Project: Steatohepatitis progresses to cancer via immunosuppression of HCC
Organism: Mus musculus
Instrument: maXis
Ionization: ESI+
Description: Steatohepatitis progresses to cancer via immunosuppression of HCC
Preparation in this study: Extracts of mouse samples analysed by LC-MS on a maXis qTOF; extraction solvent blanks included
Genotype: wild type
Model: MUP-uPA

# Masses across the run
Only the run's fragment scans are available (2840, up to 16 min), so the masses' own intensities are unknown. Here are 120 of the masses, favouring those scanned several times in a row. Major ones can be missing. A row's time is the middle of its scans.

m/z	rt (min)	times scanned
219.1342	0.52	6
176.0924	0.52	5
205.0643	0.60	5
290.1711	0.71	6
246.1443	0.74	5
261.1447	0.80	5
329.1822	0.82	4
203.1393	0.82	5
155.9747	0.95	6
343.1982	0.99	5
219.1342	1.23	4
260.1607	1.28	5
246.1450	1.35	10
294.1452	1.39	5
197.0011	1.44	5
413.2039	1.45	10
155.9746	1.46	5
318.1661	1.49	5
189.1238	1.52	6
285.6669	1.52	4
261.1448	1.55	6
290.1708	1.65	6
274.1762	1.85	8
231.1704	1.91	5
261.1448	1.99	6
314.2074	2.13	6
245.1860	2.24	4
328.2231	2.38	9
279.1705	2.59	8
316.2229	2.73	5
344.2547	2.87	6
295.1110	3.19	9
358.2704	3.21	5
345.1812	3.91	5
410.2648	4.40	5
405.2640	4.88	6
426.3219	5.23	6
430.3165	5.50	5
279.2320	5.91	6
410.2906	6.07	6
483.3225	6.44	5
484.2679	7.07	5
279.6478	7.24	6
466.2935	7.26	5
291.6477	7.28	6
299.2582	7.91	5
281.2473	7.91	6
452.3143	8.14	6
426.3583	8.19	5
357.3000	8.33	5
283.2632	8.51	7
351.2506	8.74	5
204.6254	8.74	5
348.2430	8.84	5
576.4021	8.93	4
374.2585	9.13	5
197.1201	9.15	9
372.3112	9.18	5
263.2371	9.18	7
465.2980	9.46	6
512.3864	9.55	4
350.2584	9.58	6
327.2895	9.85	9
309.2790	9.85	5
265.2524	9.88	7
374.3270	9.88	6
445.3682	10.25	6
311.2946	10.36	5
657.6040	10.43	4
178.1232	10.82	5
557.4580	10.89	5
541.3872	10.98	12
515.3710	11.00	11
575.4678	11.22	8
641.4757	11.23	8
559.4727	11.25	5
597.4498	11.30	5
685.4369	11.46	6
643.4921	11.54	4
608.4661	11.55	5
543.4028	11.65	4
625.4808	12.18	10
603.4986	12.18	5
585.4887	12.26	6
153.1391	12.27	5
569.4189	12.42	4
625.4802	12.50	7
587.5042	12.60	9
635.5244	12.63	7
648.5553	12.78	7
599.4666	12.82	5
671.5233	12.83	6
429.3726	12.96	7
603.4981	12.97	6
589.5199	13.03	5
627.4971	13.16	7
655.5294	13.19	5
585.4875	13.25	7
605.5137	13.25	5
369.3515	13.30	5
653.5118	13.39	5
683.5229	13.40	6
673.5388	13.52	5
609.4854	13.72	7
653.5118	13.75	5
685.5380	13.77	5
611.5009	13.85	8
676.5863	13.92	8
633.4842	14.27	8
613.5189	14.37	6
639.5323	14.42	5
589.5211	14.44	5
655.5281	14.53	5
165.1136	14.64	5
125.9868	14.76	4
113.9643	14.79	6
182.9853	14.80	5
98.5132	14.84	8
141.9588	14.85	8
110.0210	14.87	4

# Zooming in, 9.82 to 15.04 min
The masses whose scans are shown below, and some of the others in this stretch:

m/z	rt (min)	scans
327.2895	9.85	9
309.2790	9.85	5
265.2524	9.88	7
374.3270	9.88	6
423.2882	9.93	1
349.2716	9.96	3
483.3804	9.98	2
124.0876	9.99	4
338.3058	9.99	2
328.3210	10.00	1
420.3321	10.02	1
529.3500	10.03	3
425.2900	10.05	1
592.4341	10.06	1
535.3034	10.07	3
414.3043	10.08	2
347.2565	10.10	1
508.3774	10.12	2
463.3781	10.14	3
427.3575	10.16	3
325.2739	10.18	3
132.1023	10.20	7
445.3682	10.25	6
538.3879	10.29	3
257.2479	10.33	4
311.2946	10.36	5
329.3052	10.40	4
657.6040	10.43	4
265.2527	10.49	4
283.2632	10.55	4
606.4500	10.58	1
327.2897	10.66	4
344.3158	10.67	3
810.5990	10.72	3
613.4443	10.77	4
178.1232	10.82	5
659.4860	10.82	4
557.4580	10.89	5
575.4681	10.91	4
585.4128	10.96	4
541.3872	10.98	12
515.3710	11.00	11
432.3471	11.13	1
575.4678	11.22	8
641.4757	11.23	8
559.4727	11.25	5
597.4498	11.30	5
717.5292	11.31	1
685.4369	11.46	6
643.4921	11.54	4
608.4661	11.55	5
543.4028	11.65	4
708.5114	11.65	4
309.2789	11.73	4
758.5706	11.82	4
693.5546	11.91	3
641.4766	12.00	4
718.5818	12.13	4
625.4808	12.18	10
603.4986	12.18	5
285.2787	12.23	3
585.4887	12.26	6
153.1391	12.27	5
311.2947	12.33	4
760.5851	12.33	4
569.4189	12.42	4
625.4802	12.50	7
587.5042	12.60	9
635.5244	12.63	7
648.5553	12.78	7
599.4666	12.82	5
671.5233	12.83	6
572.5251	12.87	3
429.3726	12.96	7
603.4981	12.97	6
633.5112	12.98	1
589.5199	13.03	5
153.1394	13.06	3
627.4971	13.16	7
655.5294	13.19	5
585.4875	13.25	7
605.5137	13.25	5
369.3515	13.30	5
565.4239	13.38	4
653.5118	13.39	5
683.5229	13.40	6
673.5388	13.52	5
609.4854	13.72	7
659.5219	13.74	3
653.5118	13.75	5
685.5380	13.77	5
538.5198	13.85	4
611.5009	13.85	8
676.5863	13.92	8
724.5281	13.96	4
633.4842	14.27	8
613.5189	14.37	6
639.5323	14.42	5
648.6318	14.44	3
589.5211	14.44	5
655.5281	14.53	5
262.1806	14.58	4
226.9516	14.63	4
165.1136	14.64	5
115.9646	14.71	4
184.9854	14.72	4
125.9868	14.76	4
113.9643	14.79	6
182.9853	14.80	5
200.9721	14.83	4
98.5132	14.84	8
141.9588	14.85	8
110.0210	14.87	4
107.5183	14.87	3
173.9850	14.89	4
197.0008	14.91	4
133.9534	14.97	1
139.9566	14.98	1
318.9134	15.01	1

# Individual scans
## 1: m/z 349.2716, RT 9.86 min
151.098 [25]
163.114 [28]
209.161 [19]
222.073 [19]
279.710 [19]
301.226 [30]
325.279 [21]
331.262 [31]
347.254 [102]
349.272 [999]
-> Ion formula probably C20H38NaO3+. Another ion of the same compound would help confirm this.

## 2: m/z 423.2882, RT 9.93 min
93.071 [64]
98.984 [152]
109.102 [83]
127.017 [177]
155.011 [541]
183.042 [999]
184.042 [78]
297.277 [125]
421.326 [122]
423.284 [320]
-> Ion formula probably C21H44O6P+. A better scan would help confirm this.
Annotated peaks:
  93.071: C7H9+
  98.984: H4O4P+
  109.102: C8H13+
  127.017: C2H8O4P+
  155.011: C3H8O5P+
  183.042: C5H12O5P+
  423.284: C21H44O6P+ (precursor)

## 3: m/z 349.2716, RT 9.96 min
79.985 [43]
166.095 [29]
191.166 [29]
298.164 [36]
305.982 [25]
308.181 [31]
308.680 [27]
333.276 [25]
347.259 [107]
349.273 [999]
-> Ion formula C20H38NaO3+; adduct and structure open. Another ion of the same compound would help confirm this.

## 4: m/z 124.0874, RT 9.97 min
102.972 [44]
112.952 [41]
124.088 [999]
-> Ion formula probably C6H10N3+. A better scan would help confirm this.

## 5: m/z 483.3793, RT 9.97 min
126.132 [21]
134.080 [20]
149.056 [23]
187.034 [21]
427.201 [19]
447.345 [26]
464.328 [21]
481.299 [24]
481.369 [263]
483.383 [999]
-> Ion formula probably C30H52NaO3+. A better scan would help confirm this.

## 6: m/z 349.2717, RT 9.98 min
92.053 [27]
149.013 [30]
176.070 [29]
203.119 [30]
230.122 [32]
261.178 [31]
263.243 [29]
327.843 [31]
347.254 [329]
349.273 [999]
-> Ion formula probably C22H37O3+. A better scan would help confirm this.

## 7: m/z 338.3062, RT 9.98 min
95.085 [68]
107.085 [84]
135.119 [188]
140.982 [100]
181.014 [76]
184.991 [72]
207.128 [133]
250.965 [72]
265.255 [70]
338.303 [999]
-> Small ions: 107.085 C8H11+. No confident formula. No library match.

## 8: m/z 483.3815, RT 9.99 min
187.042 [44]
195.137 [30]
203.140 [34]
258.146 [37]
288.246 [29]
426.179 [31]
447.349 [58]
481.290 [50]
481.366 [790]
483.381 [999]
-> Ion formula probably C30H52NaO3+.

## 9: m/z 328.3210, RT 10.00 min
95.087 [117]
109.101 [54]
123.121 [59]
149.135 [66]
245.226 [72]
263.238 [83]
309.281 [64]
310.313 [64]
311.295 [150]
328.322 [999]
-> Ion formula C20H42NO2+; adduct and structure open.

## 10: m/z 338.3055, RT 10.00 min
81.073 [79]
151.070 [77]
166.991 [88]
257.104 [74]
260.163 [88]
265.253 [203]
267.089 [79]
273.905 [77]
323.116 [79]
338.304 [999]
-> Ion formula probably C21H40NO2+.

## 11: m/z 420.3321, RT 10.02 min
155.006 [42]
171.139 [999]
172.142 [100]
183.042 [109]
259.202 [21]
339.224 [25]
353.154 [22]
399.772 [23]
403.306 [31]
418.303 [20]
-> Likely Triethylene glycol bis(2-ethylhexanoate), CCCCC(CC)C(=O)OCCOCCOCCOC(=O)C(CC)CCCC or a close isomer (C22H42O6, [M+NH4]+). A better scan would help confirm this.
Chance of each structure for C22H42O6 [M+NH4]+:
  Triethylene glycol bis(2-ethylhexanoate), CCCCC(CC)C(=O)OCCOCCOCCOC(=O)C(CC)CCCC (27%)
  none of these (73%)
Annotated peaks:
  171.139: C10H19O2+

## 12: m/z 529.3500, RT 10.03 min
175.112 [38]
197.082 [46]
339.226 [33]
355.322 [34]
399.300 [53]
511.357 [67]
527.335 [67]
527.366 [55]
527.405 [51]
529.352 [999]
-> Ion formula probably C30H50NaO6+. A better scan would help confirm this.

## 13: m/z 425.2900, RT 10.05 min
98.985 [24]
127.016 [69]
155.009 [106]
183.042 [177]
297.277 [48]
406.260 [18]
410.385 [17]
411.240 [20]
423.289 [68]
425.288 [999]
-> Ion formula probably C22H42NaO6+. Another ion of the same compound would help confirm this.

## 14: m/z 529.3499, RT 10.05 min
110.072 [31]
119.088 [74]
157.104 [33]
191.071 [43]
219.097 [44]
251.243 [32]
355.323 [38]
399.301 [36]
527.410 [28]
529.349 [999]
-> Ion formula probably C30H50NaO6+.

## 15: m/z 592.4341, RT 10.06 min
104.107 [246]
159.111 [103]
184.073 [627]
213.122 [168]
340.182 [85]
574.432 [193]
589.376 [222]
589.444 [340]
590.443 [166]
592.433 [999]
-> Level 3: LPC 23:1 | C31H62NO7P | [M+H]+.
Annotated peaks:
  104.107: C5H14NO+
  592.433: C31H63NO7P+ (precursor)

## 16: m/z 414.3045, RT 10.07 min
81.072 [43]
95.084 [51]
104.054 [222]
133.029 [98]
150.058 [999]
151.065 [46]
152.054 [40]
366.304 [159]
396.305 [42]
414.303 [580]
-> Tentatively the lipid FA 18:1 amide of methionine (C23H43NO3S, [M+H]+).
Annotated peaks:
  104.054: C4H10NS+
  133.029: C8H5O2+
  150.058: C5H12NO2S+
  414.303: C23H44NO3S+ (precursor)

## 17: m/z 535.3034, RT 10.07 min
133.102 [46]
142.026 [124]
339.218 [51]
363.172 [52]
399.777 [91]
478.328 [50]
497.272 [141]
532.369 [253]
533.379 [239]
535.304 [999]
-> Small ions: 133.102 C10H13+. No confident formula. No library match.

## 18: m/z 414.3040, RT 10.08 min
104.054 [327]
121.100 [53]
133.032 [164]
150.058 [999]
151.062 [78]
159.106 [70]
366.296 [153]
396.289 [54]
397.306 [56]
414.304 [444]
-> Tentatively the lipid FA 18:1 amide of methionine (C23H43NO3S, [M+H]+).
Annotated peaks:
  104.054: C4H10NS+
  133.032: C5H9O2S+
  150.058: C5H12NO2S+
  414.304: C23H44NO3S+ (precursor)

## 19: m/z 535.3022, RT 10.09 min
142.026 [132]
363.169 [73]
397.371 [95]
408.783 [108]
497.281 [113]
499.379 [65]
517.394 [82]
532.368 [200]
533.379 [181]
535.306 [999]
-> No confident formula. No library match.

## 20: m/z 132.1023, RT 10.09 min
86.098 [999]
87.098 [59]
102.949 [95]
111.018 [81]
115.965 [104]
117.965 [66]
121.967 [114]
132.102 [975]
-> Ion formula C6H14NO2+; adduct and structure open. A better scan would help confirm this.

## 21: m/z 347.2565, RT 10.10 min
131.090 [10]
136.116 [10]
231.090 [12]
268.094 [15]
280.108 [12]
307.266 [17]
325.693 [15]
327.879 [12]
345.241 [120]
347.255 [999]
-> Ion formula probably C20H36NaO3+. A better scan would help confirm this.

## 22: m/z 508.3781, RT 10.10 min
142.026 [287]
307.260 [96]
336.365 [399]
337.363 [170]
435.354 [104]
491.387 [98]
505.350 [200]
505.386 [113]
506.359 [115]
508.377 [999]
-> Ion formula probably C26H55NO6P+. A better scan would help confirm this.

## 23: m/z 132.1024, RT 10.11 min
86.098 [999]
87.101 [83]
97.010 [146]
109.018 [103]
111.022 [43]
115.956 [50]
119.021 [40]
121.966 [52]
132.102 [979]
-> C6H14NO2+; most likely C6H13NO2 as [M+H]+. No structure assigned. Class: Carboxylic acids and derivatives. A better scan would help confirm this.
Annotated peaks:
  86.098: C5H12N+
  132.102: C6H14NO2+ (precursor)

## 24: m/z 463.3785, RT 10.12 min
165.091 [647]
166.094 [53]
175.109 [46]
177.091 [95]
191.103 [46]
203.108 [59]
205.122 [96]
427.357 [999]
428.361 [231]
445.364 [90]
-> Tentatively Cc1c(C)c2c(c(C)c1O)CCC(C)(CCCC(C)CCCC(C)(O)CCCC(C)(C)O)O2 or a related isomer (C29H50O4, [M+H]+). Class: Prenol lipids.
Chance of each structure for C29H50O4 [M+H]+:
  Cc1c(C)c2c(c(C)c1O)CCC(C)(CCCC(C)CCCC(C)(O)CCCC(C)(C)O)O2 (37%)
  CC1=C(C)C(=O)C(CCC(C)(O)CCCC(C)CCCC(C)CCCC(C)(C)O)=C(C)C1=O (10%)
  Cc1c(C)c2c(c(C)c1O)CCC(C)(CCCC(C)CC(O)CC(C)CCCC(C)(C)O)O2 (9%)
  Cc1c(C)c2c(c(C)c1O)CC(O)C(C)(CCCC(C)CCCC(C)CCCC(C)CO)O2 (in silico) (4%)
  none of these (40%)
Annotated peaks:
  165.091: C10H13O2+
  177.091: C11H13O2+
  203.108: C13H15O2+
  205.122: C13H17O2+
  427.357: C29H47O2+

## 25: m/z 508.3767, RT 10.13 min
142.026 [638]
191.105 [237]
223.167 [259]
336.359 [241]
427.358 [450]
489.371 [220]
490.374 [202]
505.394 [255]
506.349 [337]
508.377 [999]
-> Ion formula probably C26H55NO6P+.

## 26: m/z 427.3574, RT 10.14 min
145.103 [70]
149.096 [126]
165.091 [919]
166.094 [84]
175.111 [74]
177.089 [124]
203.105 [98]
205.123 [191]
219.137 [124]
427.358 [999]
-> Appears at about the same time as scan 24, and together they fit one molecule, C29H50O4, as [M+H]+ there and [M+H-2H2O]+ here. The ion is then C29H47O2+.
Chance of each structure for C29H46O2 [M+H]+:
  CC(C)=CCCC(C)=CCCC(C)CCCC1(C)CCc2c(C)c(O)c(C)c(C)c2O1 (26%)
  Cc1c(C)c2c(c(C)c1O)CCC(C)(CCCC(C)CC=CC(C)C=CCC(C)C)O2 (16%)
  C=CC(C(C)CCC=C(C)CCCC(C)C)C1(C)CCc2c(C)c(O)c(C)c(C)c2O1 (6%)
  none of these (52%)
Annotated peaks:
  149.096: C10H13O+
  165.091: C10H13O2+
  205.123: C13H17O2+
  427.358: C29H47O2+ (precursor)

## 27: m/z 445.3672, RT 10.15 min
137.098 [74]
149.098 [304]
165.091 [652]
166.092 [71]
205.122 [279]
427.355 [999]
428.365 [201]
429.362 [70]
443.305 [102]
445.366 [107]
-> Ion formula C29H49O3+; adduct and structure open. A better scan would help confirm this.

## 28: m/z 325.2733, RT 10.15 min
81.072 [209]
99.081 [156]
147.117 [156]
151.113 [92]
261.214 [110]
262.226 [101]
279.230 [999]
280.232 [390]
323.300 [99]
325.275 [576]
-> Ion formula probably C20H37O3+.

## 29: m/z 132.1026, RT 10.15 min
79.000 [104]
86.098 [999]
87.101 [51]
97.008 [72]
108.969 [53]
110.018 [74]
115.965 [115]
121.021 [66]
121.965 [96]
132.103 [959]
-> Ion formula probably C6H14NO2+. A better scan would help confirm this.

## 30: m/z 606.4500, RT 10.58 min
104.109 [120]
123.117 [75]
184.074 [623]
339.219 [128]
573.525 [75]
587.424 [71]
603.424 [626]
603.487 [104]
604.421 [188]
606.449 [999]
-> Lipid: LPC 24:1 (C32H64NO7P, [M+H]+).
Annotated peaks:
  123.117: C9H15+
  184.074: C5H15NO4P+
  606.449: C32H65NO7P+ (precursor)

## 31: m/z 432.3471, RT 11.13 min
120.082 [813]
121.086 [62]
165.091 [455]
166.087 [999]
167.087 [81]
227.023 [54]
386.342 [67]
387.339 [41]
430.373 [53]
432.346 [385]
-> [M+H]+ of C27H45NO3: N-Stearoyl phenylalanine, CCCCCCCCCCCCCCCCCC(=O)NC(Cc1ccccc1)C(=O)O, or an isomer much like it. Class: Carboxylic acids and derivatives.
Annotated peaks:
  120.082: C8H10N+
  165.091: C10H13O2+
  166.087: C9H12NO2+
  386.342: C26H44NO+
  432.346: C27H46NO3+ (precursor)

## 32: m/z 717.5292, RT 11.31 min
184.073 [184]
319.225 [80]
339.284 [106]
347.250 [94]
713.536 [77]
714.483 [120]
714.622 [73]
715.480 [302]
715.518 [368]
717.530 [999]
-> No confident formula. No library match.

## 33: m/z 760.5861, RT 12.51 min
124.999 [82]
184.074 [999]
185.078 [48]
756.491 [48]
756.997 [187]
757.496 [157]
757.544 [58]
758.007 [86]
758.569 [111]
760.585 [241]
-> Level 3: PC 34:1 | C42H82NO8P | [M+H]+.
Annotated peaks:
  184.074: C5H15NO4P+
  760.585: C42H83NO8P+ (precursor)

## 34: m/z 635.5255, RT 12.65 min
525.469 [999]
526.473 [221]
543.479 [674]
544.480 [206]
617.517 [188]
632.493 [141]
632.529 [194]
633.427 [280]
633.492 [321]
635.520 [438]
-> Ion formula C39H71O6+; adduct and structure open.
Annotated peaks:
  525.469: C36H61O2+
  543.479: C36H63O3+
  617.517: C39H69O5+
  635.520: C39H71O6+ (precursor)

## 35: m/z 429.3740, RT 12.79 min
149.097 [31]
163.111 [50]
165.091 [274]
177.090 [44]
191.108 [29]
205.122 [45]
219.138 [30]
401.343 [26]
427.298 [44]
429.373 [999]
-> Ion formula C29H49O2+; adduct and structure open.
Annotated peaks:
  149.097: C10H13O+
  165.091: C10H13O2+
  191.108: C12H15O2+
  219.138: C14H19O2+
  401.343: C27H45O2+
  429.373: C29H49O2+ (precursor)

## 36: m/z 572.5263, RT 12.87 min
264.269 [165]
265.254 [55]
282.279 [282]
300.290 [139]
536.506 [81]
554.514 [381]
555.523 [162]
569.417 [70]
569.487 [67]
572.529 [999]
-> C34H70NO5+; most likely C34H69NO5 as [M+H]+. No structure assigned.
Annotated peaks:
  264.269: C18H34N+
  265.254: C18H33O+
  282.279: C18H36NO+
  300.290: C18H38NO2+
  536.506: C34H66NO3+
  554.514: C34H68NO4+
  572.529: C34H70NO5+ (precursor)

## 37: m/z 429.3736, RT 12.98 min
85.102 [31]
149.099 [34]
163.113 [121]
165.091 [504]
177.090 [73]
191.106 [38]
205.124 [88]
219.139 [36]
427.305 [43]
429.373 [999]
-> Ion formula C29H49O2+; adduct and structure open. Class: Prenol lipids.
Chance of each structure for C29H48O2 [M+H]+:
  Cc1c(C)c2c(c(C)c1O)CCC(C)(C=CCC(C)CCCC(C)CCCC(C)C)O2 (26%)
  none of these (74%)
Annotated peaks:
  85.102: C6H13+
  163.113: C11H15O+
  165.091: C10H13O2+
  205.124: C13H17O2+
  219.139: C14H19O2+
  429.373: C29H49O2+ (precursor)

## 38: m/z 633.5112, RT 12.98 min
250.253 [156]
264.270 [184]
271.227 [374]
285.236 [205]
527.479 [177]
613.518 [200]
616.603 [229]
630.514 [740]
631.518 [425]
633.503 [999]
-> No confident formula. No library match.

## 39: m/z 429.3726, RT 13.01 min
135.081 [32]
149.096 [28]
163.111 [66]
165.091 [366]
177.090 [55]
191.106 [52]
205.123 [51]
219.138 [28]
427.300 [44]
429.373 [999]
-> Ion formula C29H49O2+; adduct and structure open.
Chance of each structure for C29H48O2 [M+H]+:
  Cc1c(C)c2c(c(C)c1O)CCC(C)(C=CCC(C)CCCC(C)CCCC(C)C)O2 (26%)
  none of these (74%)
Annotated peaks:
  135.081: C9H11O+
  149.096: C10H13O+
  165.091: C10H13O2+
  205.123: C13H17O2+
  219.138: C14H19O2+
  429.373: C29H49O2+ (precursor)

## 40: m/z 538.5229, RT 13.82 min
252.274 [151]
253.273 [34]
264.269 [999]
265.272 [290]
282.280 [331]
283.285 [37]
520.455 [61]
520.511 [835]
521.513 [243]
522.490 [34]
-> [M+H]+ of Cer 18:1;O2/16:0, C34H67NO3 (rule-based lipid annotation).
Annotated peaks:
  264.269: C18H34N+
  282.280: C18H36NO+
  520.511: C34H66NO2+

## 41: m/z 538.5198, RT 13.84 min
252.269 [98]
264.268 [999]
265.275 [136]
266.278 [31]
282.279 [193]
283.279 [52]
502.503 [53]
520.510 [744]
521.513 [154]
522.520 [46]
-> ceramide; Cer 18:1;O2/16:0; C34H67NO3; [M+H]+.
Annotated peaks:
  252.269: C17H34N+
  264.268: C18H34N+
  282.279: C18H36NO+
  520.510: C34H66NO2+

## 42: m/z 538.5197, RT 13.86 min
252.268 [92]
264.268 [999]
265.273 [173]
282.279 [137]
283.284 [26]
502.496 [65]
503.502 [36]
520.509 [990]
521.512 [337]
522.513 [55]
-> Lipid: Cer 18:1;O2/16:0 (C34H67NO3, [M+H]+). Double-bond positions are not determined.
Annotated peaks:
  282.279: C18H36NO+
  520.509: C34H66NO2+

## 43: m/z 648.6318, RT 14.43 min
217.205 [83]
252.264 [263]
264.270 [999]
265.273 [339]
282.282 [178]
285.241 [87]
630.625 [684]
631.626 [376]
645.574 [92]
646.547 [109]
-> ceramide; Cer 18:1;O2/24:1; C42H81NO3; [M+H]+.
Annotated peaks:
  264.270: C18H34N+

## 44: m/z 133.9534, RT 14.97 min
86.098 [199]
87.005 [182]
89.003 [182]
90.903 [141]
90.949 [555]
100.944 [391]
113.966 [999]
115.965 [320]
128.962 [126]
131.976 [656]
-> Reads as inorganic or metal-containing ion.

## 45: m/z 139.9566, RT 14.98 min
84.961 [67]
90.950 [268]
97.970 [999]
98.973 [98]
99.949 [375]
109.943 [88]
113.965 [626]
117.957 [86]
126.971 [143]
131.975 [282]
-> Reads as inorganic or metal-containing ion.

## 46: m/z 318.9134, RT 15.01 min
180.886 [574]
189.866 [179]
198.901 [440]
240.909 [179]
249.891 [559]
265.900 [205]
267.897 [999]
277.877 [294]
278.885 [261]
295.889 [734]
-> Reads as inorganic or metal-containing ion.

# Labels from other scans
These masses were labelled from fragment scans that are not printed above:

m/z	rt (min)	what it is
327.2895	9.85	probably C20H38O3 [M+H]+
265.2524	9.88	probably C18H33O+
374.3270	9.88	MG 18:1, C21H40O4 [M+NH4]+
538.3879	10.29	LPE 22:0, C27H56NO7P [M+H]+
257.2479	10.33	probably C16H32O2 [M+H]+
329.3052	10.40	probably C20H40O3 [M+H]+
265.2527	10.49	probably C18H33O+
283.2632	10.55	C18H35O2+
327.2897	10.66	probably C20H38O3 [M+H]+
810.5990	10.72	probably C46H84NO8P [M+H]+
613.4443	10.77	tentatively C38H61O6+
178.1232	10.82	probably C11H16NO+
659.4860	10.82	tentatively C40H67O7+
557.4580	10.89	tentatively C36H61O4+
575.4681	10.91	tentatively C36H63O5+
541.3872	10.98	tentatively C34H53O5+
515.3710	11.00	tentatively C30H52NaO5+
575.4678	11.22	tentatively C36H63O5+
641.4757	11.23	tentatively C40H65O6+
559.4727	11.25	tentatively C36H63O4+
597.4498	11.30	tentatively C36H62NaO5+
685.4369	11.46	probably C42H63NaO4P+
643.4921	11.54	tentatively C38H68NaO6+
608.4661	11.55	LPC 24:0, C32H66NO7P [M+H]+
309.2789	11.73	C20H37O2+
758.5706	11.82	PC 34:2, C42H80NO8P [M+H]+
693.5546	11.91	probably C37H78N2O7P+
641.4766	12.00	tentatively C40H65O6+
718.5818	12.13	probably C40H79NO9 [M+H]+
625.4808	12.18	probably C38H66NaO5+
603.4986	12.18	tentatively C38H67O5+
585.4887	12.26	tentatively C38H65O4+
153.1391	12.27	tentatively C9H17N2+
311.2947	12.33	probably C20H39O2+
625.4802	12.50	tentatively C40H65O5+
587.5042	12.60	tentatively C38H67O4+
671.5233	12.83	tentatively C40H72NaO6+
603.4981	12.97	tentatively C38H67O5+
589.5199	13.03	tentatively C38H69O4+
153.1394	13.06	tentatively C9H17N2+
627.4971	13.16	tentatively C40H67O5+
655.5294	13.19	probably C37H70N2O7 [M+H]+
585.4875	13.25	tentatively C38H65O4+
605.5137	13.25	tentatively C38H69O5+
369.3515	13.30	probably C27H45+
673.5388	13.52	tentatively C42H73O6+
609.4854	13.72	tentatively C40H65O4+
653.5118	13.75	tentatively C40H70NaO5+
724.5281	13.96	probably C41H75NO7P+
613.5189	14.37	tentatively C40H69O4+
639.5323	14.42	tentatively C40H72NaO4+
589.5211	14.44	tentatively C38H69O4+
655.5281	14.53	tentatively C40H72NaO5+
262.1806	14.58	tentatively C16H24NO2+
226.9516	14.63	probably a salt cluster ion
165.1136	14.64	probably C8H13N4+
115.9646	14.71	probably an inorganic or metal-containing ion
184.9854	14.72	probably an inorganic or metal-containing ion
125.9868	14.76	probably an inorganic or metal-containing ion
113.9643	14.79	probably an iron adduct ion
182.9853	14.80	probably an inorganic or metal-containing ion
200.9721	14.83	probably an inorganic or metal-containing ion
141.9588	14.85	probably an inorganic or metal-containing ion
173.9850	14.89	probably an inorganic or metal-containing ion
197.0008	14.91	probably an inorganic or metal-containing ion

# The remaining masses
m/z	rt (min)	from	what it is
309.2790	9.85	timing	probably [M+H-H2O]+ of the molecule that gives 327.2895 (C20H38O3)
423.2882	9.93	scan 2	tentatively C21H44O6P+
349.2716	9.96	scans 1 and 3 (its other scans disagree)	tentatively C20H38NaO3+
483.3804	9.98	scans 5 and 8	tentatively C30H52NaO3+
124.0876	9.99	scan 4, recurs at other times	tentatively C6H10N3+ (perhaps background, or a peak's tail)
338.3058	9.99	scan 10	tentatively C21H40NO2+
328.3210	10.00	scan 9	probably C20H42NO2+
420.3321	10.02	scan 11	likely Triethylene glycol bis(2-ethylhexanoate) or an isomer, C22H42O6 [M+NH4]+, usually a lab contaminant
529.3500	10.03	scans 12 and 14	tentatively C30H50NaO6+
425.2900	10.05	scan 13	tentatively C22H42NaO6+
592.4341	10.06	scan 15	LPC 23:1, C31H62NO7P [M+H]+
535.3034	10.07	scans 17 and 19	unknown
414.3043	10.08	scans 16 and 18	tentatively FA 18:1 amide of methionine, C23H43NO3S [M+H]+
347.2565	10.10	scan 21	tentatively C20H36NaO3+
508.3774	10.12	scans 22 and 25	tentatively C26H55NO6P+
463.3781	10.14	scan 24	tentatively Cc1c(C)c2c(c(C)c1O)CCC(C)(CCCC(C)CCCC(C)(O)CCCC(C)(C)O)O2 or an isomer, C29H50O4 [M+H]+
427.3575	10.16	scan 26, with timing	probably [M+H-2H2O]+ of the molecule that gives 463.3781 (C29H50O4)
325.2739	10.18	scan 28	tentatively C20H37O3+
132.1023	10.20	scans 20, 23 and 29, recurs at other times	probably C6H13NO2 [M+H]+ (perhaps background, or a peak's tail)
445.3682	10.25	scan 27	probably C29H49O3+
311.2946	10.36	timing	probably [M+H-H2O]+ of the molecule that gives 329.3052 (C20H40O3)
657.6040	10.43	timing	probably [2M+H]+ of the molecule that gives 329.3052 (C20H40O3)
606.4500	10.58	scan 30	LPC 24:1, C32H64NO7P [M+H]+
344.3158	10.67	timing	probably [M+NH4]+ of the molecule that gives 327.2897 (C20H38O3)
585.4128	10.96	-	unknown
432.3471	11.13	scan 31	N-Stearoyl phenylalanine or an isomer, C27H45NO3 [M+H]+
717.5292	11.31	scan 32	unknown
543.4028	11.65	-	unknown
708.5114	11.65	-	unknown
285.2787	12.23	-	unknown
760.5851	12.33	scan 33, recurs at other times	PC 34:1, C42H82NO8P [M+H]+ (perhaps background, or a peak's tail)
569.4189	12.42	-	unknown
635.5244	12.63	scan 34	C39H71O6+
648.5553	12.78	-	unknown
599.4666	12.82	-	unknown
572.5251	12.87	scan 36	probably C34H69NO5 [M+H]+
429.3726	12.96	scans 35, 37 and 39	C29H49O2+
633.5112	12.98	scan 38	unknown
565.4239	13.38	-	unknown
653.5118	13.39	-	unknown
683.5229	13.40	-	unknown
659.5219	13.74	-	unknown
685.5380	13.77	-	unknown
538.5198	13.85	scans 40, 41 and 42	Cer 18:1;O2/16:0, C34H67NO3 [M+H]+
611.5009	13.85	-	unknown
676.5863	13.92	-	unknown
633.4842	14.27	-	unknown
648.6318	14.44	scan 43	Cer 18:1;O2/24:1, C42H81NO3 [M+H]+
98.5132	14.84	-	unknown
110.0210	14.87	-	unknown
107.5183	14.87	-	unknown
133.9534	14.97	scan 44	probably an inorganic or metal-containing ion
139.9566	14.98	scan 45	probably an inorganic or metal-containing ion
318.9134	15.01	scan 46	probably an inorganic or metal-containing ion

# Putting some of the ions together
- At 9.85 min, 2 masses probably come from one molecule, C20H38O3: 327.2895 [M+H]+ and 309.2790 [M+H-H2O]+.
- At 10.14 min, 2 masses probably come from one molecule, tentatively Cc1c(C)c2c(c(C)c1O)CCC(C)(CCCC(C)CCCC(C)(O)CCCC(C)(C)O)O2 or an isomer (C29H50O4): 463.3781 [M+H]+ and 427.3575 [M+H-2H2O]+.
- At 10.40 min, 3 masses probably come from one molecule, C20H40O3: 329.3052 [M+H]+, 311.2946 [M+H-H2O]+ and 657.6040 [2M+H]+.
- At 10.66 min, 2 masses probably come from one molecule, C20H38O3: 327.2897 [M+H]+ and 344.3158 [M+NH4]+.